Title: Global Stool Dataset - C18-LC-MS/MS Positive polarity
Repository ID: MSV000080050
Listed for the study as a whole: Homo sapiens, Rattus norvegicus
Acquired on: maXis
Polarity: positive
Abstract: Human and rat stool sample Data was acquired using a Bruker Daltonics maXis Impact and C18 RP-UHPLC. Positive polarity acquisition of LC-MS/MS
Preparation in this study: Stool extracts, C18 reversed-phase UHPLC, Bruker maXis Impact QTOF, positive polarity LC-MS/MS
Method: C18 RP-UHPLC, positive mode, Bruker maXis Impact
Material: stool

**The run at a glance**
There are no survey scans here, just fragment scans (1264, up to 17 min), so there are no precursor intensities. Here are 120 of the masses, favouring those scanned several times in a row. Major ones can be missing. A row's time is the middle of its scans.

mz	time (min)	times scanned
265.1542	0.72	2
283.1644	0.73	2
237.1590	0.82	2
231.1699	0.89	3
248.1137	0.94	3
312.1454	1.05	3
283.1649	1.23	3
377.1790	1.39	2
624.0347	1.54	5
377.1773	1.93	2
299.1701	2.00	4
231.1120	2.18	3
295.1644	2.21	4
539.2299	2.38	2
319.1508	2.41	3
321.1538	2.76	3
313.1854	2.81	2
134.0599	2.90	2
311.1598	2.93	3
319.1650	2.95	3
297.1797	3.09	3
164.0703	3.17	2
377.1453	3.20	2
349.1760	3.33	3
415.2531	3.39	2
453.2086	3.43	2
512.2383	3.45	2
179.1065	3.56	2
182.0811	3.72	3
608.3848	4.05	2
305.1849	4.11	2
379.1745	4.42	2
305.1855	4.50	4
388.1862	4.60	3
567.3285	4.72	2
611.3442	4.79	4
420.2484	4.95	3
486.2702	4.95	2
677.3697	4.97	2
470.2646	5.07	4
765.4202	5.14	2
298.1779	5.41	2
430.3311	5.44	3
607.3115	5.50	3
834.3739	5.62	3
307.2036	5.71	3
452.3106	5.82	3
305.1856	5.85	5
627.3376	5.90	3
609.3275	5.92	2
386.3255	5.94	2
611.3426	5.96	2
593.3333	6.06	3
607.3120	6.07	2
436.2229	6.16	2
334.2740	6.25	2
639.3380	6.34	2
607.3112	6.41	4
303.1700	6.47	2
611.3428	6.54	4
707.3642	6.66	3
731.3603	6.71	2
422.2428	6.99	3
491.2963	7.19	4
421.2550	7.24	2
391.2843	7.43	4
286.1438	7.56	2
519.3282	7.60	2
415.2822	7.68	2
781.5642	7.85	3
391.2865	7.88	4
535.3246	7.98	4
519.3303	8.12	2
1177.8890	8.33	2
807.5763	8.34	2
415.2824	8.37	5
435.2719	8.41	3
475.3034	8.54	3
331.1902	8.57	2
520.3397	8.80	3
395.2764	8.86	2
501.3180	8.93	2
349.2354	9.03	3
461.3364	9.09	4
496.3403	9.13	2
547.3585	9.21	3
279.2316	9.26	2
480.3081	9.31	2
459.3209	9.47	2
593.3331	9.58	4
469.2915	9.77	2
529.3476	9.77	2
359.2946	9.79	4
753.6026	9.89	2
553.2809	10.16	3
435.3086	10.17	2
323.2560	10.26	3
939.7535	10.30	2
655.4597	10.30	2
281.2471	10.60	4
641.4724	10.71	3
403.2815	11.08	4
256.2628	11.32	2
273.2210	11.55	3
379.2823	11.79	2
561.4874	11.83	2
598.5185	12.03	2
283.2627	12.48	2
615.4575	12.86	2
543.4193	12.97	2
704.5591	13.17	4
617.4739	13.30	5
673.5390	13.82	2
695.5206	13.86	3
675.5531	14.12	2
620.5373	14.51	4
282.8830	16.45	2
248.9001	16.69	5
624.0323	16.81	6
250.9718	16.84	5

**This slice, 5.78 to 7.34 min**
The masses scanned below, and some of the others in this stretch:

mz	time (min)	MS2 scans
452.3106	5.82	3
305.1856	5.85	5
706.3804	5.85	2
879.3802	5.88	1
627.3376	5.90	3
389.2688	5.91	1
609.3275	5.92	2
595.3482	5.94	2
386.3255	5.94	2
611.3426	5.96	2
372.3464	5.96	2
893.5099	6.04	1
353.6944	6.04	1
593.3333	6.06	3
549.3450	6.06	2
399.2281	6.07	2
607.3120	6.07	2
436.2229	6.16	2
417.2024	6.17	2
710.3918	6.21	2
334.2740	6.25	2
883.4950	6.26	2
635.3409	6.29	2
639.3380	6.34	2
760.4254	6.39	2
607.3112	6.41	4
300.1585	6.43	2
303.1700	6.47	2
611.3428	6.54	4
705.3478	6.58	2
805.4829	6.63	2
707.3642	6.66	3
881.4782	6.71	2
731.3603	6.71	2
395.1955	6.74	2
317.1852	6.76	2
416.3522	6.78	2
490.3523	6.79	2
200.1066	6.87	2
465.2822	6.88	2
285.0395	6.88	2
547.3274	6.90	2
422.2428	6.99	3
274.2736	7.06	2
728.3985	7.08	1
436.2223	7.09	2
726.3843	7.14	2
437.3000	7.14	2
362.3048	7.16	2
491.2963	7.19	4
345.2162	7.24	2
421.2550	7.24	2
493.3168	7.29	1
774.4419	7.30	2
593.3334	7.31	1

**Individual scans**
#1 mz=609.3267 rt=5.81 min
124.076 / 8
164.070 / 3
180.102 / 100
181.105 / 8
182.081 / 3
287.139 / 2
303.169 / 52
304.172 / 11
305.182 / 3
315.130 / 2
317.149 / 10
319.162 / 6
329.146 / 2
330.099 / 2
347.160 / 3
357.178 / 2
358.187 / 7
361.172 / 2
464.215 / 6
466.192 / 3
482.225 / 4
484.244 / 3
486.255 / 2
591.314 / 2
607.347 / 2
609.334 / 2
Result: C33H45N4O7+; most likely C33H44N4O7 as [M+H]+. No structure assigned.
Peak formulas, by exact mass:
609.334: precursor
464.215: C26H30N3O5+
358.187: C17H28NO7+
317.149: C17H21N2O4+
303.169: C17H23N2O3+
124.076: C7H10NO+

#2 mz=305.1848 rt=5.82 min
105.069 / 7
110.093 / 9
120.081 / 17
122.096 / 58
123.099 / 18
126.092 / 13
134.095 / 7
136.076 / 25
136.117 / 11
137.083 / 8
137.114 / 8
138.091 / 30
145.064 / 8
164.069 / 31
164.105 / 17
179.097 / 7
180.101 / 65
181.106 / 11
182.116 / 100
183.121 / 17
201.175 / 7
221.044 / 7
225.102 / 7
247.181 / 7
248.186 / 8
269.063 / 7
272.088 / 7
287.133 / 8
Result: Fragments with one fitting formula: 126.092 C7H12NO+, 120.081 C8H10N+. Possible markers: 120.081 (phenylalanine immonium). Formula candidates: C17H25N2O3+ 0.35. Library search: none.

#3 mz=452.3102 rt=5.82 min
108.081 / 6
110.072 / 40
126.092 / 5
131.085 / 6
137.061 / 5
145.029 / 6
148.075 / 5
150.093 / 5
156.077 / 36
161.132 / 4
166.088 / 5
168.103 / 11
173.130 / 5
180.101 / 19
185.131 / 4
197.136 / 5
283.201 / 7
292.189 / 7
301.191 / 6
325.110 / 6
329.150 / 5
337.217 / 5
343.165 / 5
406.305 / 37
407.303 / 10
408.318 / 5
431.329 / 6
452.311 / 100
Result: Best ion formula, uncertain: C24H42N3O5+.
Chance of each structure for C24H41N3O5 [M+H]+:
O=C(O)CCCCCCCCCCCCCCCCC(=O)NC(Cc1cnc[nH]1)C(=O)O (in silico), p=11%
none of these, p=89%
Peak formulas, by exact mass:
452.311: precursor
408.318: C23H42N3O3+ loss of CO2
406.305: C23H40N3O3+ loss of CH2O2
337.217: C23H29O2+
292.189: C17H26NO3+
283.201: C15H27N2O3+
185.131: C14H17+
168.103: C9H14NO2+
161.132: C12H17+
156.077: C6H10N3O2+
148.075: C9H10NO+
145.029: C9H5O2+
137.061: C8H9O2+
131.085: C10H11+
126.092: C7H12NO+
110.072: C5H8N3+
108.081: C7H10N+

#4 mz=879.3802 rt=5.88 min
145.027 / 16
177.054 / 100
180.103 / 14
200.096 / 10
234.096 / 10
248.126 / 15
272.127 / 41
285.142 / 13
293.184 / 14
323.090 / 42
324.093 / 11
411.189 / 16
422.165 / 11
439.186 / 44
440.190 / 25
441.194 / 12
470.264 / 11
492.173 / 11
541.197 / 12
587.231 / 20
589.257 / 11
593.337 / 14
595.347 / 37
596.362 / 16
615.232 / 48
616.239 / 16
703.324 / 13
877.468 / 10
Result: Best ion formula, uncertain: C48H55N4O12+. A better scan would help confirm this.
Peak formulas, by exact mass:
272.127: C16H18NO3+
248.126: C14H18NO3+
177.054: C10H9O3+
145.027: C9H5O2+

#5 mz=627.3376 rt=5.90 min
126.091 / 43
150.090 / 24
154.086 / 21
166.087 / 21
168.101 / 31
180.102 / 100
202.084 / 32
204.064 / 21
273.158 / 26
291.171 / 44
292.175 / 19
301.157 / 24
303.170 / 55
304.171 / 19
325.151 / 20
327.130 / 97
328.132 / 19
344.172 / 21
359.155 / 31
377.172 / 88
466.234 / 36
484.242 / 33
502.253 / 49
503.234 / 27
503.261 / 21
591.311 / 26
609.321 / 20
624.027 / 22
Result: Best ion formula, uncertain: C33H47N4O8+. This ion alone may not settle the call.
Peak formulas, by exact mass:
503.261: C28H39O8+
503.234: C26H35N2O8+
502.253: C26H36N3O7+
484.242: C26H34N3O6+
359.155: C14H23N4O7+
327.130: C13H19N4O6+
325.151: C14H21N4O5+
303.170: C17H23N2O3+
291.171: C16H23N2O3+
168.101: C9H14NO2+
166.087: C9H12NO2+
154.086: C8H12NO2+
150.090: C9H12NO+
126.091: C7H12NO+

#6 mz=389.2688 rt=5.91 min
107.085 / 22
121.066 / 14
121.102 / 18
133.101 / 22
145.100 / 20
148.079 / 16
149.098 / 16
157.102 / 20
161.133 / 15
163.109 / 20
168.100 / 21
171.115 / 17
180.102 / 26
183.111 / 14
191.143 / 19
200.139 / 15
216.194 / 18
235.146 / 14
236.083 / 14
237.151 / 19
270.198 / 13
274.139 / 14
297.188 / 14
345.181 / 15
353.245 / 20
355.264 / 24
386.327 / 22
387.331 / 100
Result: Best ion formula, uncertain: C24H37O4+. Some main peaks are unassigned, so the spectrum may be mixed.

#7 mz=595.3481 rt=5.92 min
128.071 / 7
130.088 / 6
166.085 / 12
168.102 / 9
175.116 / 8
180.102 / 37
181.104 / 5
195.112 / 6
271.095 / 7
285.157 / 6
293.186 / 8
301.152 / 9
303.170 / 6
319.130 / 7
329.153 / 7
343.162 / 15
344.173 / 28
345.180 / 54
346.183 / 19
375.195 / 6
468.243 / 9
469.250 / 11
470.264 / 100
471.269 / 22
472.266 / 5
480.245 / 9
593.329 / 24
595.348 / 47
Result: Best ion formula, uncertain: C33H47N4O6+. Class: Tetrapyrroles and derivatives.
Peak formulas, by exact mass:
595.348: precursor
480.245: C27H34N3O5+
469.250: C30H33N2O3+
375.195: C25H27O3+
345.180: C19H25N2O4+
329.153: C23H21O2+
303.170: C17H23N2O3+
293.186: C16H25N2O3+
195.112: C10H15N2O2+
168.102: C9H14NO2+
166.085: C9H12NO2+
128.071: C6H10NO2+

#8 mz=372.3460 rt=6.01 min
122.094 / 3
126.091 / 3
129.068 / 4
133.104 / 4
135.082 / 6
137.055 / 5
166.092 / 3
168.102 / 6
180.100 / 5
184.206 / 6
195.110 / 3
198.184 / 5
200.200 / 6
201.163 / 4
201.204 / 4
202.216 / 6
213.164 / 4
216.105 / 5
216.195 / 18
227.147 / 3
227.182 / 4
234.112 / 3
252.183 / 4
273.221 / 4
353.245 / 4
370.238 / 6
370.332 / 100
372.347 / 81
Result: Formula candidates: C22H46NO3+ 0.60. If C22H46NO3+: fragments: 216.195 C12H26NO2+, 202.216 C12H28NO+, 200.200 C12H26NO+, 198.184 C12H24NO+, 184.206 C12H26N+. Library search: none.

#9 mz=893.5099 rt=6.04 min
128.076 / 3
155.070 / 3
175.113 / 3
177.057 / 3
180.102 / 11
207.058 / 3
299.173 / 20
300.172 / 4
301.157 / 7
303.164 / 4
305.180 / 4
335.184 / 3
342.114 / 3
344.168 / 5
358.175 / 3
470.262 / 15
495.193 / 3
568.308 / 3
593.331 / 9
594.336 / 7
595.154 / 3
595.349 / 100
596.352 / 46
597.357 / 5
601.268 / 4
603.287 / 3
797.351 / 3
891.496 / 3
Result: Best ion formula, uncertain: C53H65N8O5+.
Chance of each structure for C53H64N8O5 [M+H]+:
CCc1ccncc1-c1c2c3cc(ccc3n1CC)-c1cccc(c1)CC(NC(=O)C(C(C)C)N(C)C(=O)CCN=C=Nc1ccccc1C)C(=O)N1CCCC(N1)C(=O)OCC(C)(C)C2, p=22%
CCc1ccncc1-c1c2c3cc(ccc3n1CC)-c1cccc(c1)CC(NC(=O)C(C(C)C)N(C)C(=O)CCN=C=NCc1ccccc1)C(=O)N1CCCC(N1)C(=O)OCC(C)(C)C2, p=17%
none of these, p=61%
Peak formulas, by exact mass:
303.164: C12H23N4O5+

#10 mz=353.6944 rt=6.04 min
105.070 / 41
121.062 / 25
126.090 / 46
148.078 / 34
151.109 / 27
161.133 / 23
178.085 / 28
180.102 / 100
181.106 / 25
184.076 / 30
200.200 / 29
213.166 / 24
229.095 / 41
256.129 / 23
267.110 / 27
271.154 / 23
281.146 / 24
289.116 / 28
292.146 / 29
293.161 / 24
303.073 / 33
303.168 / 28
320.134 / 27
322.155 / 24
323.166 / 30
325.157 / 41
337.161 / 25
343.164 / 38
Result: Fragments with one fitting formula: 105.070 C8H9+. No confident formula. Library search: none.

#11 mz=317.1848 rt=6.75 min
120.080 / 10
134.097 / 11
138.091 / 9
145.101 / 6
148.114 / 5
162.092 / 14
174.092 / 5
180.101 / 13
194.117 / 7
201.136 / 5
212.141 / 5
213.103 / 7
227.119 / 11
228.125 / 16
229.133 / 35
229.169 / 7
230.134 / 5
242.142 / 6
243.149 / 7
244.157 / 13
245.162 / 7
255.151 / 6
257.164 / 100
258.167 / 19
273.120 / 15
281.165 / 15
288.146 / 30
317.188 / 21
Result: C18H25N2O3+; most likely C18H24N2O3 as [M+H]+. No structure assigned.
Peak formulas, by exact mass:
317.188: precursor
281.165: C18H21N2O+ loss of 2 H2O
257.164: C16H21N2O+ loss of C2H4O2
245.162: C15H21N2O+ loss of C3H4O2
243.149: C15H19N2O+ loss of C3H6O2
229.169: C15H21N2+ loss of C3H4O3
229.133: C14H17N2O+ loss of C4H8O2
227.119: C14H15N2O+ loss of C4H10O2
213.103: C13H13N2O+
194.117: C11H16NO2+
174.092: C11H12NO+
162.092: C10H12NO+
145.101: C11H13+
138.091: C8H12NO+
134.097: C9H12N+
120.080: C8H10N+

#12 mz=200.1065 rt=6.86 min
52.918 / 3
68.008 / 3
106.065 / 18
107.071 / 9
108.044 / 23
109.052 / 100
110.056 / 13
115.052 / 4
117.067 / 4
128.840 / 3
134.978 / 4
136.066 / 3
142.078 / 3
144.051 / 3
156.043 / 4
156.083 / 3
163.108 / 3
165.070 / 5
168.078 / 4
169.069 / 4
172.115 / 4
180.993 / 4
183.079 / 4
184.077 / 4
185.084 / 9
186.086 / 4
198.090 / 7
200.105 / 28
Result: C13H14NO+; most likely C13H13NO as [M+H]+. No structure assigned. Class: Benzene and substituted derivatives.
Peak formulas, by exact mass:
200.105: precursor
184.077: C12H10NO+ loss of CH4
183.079: C13H11O+ loss of NH3
165.070: C13H9+ loss of H2O + NH3
156.043: C10H6NO+ loss of C3H8
108.044: C6H6NO+ loss of C7H8
106.065: C7H8N+ loss of C6H6O

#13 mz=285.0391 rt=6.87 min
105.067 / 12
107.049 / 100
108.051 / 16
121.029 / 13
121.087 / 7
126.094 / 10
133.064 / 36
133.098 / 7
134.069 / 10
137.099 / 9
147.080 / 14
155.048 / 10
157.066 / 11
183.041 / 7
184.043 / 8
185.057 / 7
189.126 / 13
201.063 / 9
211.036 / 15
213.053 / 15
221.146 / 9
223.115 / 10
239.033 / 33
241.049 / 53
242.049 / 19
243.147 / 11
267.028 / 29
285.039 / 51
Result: The ion is C15H9O6+.

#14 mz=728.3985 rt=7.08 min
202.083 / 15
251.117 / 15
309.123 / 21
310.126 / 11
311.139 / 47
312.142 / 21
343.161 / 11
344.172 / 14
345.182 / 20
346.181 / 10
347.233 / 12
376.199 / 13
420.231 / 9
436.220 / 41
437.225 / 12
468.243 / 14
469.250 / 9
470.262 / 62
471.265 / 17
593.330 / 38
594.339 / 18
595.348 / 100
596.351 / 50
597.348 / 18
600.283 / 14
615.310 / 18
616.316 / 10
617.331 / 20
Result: Losses from the precursor: C5H8O4 to 596.351. No confident formula. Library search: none.

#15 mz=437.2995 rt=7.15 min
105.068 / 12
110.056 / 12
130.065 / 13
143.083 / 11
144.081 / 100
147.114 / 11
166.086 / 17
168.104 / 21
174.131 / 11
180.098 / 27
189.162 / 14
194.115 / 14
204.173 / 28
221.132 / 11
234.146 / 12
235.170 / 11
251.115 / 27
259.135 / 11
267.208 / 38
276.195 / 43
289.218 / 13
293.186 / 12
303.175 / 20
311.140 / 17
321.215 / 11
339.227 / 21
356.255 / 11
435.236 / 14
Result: C24H41N2O5+; most likely C24H40N2O5 as [M+H]+. No structure assigned. A better scan would help confirm this.
Peak formulas, by exact mass:
339.227: C18H31N2O4+ loss of C6H10O
321.215: C18H29N2O3+
293.186: C16H25N2O3+
289.218: C19H29O2+
276.195: C17H26NO2+
267.208: C15H27N2O2+
235.170: C15H23O2+
221.132: C17H17+
204.173: C14H22N+
189.162: C14H21+
166.086: C9H12NO2+
144.081: C10H10N+
130.065: C9H8N+
105.068: C8H9+

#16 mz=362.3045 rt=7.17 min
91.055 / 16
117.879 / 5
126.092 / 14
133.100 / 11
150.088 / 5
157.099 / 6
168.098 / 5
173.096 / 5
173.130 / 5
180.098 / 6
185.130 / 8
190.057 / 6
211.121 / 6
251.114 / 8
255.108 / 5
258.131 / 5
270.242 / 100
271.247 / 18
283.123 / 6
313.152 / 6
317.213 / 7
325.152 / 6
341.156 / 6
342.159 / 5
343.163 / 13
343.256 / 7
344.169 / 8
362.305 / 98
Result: Best ion formula, uncertain: C23H40NO2+.
Peak formulas, by exact mass:
362.305: precursor
270.242: C16H32NO2+ loss of C7H8
173.096: C12H13O+
133.100: C10H13+
126.092: C7H12NO+
91.055: C7H7+

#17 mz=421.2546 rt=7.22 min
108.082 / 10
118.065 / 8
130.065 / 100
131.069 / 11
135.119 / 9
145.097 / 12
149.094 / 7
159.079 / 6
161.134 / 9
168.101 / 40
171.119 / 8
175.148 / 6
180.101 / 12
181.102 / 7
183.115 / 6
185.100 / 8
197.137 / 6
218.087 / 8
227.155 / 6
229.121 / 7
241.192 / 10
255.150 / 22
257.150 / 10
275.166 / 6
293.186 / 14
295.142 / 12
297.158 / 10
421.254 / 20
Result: Fragments with one fitting formula: 130.065 C9H8N+, 108.082 C7H10N+. Possible markers: 130.065 (indole methylene). No confident formula. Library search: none.

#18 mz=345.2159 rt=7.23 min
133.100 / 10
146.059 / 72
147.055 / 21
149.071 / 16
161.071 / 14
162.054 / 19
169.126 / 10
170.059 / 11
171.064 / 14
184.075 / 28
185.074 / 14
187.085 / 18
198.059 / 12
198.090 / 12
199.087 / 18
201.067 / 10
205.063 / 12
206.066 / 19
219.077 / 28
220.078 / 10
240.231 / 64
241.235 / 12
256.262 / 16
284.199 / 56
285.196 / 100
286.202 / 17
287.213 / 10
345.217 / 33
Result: C20H29N2O3+; most likely C20H28N2O3 as [M+H]+. No structure assigned. A better scan would help confirm this.
Peak formulas, by exact mass:
345.217: precursor
287.213: C18H27N2O+ loss of C2H2O2
285.196: C18H25N2O+ loss of C2H4O2
284.199: C19H26NO+ loss of CH3NO2
219.077: C11H11N2O3+
201.067: C11H9N2O2+
199.087: C12H11N2O+
198.090: C13H12NO+
187.085: C11H11N2O+
184.075: C12H10NO+
170.059: C11H8NO+
162.054: C9H8NO2+
161.071: C9H9N2O+
149.071: C8H9N2O+
147.055: C8H7N2O+
146.059: C9H8NO+
133.100: C10H13+

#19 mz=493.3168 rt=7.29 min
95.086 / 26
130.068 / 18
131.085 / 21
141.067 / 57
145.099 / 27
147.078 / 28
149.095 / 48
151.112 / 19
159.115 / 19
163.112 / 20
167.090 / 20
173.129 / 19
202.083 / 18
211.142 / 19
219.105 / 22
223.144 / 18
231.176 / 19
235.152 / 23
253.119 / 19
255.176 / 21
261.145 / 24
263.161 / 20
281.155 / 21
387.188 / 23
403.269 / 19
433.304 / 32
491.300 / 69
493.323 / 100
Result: Fragments with one fitting formula: 131.085 C10H11+, 95.086 C7H11+. No confident formula. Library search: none.

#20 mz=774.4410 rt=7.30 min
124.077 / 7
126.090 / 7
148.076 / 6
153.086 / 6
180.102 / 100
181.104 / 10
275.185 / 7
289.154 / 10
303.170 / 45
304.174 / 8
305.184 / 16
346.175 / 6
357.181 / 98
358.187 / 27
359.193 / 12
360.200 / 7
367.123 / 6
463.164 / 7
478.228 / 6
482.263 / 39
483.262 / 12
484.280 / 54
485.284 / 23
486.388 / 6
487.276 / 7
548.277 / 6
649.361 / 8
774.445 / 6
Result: Best ion formula, uncertain: C43H60N5O8+.
Peak formulas, by exact mass:
774.445: precursor
548.277: C31H38N3O6+
463.164: C24H23N4O6+
357.181: C20H25N2O4+
346.175: C18H24N3O4+
303.170: C17H23N2O3+
289.154: C16H21N2O3+
153.086: C4H13N2O4+
148.076: C9H10NO+
126.090: C7H12NO+

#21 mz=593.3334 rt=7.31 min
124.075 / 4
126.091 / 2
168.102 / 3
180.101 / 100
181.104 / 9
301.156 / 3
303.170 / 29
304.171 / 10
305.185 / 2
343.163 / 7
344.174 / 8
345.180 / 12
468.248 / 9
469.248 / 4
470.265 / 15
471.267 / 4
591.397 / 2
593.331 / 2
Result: Tentatively Urobilinogen, CCC1=C(C)C(Cc2[nH]c(Cc3[nH]c(CC4NC(=O)C(C)=C4CC)c(C)c3CCC(=O)O)c(CCC(=O)O)c2C)NC1=O (C33H44N4O6, [M+H]+). Class: Tetrapyrroles and derivatives.
Chance of each structure for C33H44N4O6 [M+H]+:
Urobilinogen, CCC1=C(C)C(Cc2[nH]c(Cc3[nH]c(CC4NC(=O)C(C)=C4CC)c(C)c3CCC(=O)O)c(CCC(=O)O)c2C)NC1=O, p=63%
CCC1=C(C)C(Cc2[nH]c(Cc3[nH]c(CC4NC(=O)C(CC)=C4C)c(C)c3CCC(=O)O)c(CCC(=O)O)c2C)NC1=O, p=6%
none of these, p=31%
Peak formulas, by exact mass:
593.331: precursor
468.248: C26H34N3O5+
345.180: C19H25N2O4+
344.174: C22H22N3O+
303.170: C17H23N2O3+

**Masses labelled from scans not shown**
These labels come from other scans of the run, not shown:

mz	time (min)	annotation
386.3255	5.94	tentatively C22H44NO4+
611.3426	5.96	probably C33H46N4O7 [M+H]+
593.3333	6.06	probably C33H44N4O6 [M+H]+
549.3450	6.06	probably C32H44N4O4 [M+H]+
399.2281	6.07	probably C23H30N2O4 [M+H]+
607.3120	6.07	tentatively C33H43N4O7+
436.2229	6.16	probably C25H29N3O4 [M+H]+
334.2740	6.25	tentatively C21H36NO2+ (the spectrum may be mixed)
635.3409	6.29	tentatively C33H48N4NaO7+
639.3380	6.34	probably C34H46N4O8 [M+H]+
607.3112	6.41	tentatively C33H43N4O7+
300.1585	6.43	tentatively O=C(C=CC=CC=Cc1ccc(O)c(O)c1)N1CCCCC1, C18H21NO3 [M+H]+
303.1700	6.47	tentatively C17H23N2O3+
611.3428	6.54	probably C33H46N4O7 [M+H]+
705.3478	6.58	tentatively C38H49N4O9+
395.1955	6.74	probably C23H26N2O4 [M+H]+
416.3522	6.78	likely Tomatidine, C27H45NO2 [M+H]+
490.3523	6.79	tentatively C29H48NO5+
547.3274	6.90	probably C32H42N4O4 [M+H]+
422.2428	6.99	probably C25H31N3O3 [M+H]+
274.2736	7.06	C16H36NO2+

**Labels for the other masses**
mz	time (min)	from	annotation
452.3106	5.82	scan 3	tentatively C24H42N3O5+
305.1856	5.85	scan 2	unknown
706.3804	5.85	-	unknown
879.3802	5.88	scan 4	tentatively C48H55N4O12+
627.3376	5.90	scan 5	tentatively C33H47N4O8+
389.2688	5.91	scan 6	tentatively C24H37O4+ (the spectrum may be mixed)
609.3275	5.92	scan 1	probably C33H44N4O7 [M+H]+
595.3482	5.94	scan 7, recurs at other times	tentatively C33H47N4O6+ (perhaps background, or a peak's tail)
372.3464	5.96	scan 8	unknown
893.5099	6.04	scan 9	tentatively C53H65N8O5+
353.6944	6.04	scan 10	unknown
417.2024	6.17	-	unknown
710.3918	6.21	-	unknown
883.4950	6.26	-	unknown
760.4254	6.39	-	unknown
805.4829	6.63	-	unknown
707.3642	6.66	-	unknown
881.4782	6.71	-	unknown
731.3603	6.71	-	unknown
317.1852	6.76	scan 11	probably C18H24N2O3 [M+H]+
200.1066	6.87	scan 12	probably C13H13NO [M+H]+
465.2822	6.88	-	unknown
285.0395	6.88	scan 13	probably C15H9O6+
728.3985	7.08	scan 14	unknown
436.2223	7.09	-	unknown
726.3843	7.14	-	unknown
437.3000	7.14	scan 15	probably C24H40N2O5 [M+H]+
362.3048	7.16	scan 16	tentatively C23H40NO2+
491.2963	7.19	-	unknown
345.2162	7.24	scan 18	probably C20H28N2O3 [M+H]+
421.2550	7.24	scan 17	unknown
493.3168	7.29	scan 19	unknown
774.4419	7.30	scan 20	tentatively C43H60N5O8+
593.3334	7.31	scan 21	tentatively Urobilinogen, C33H44N4O6 [M+H]+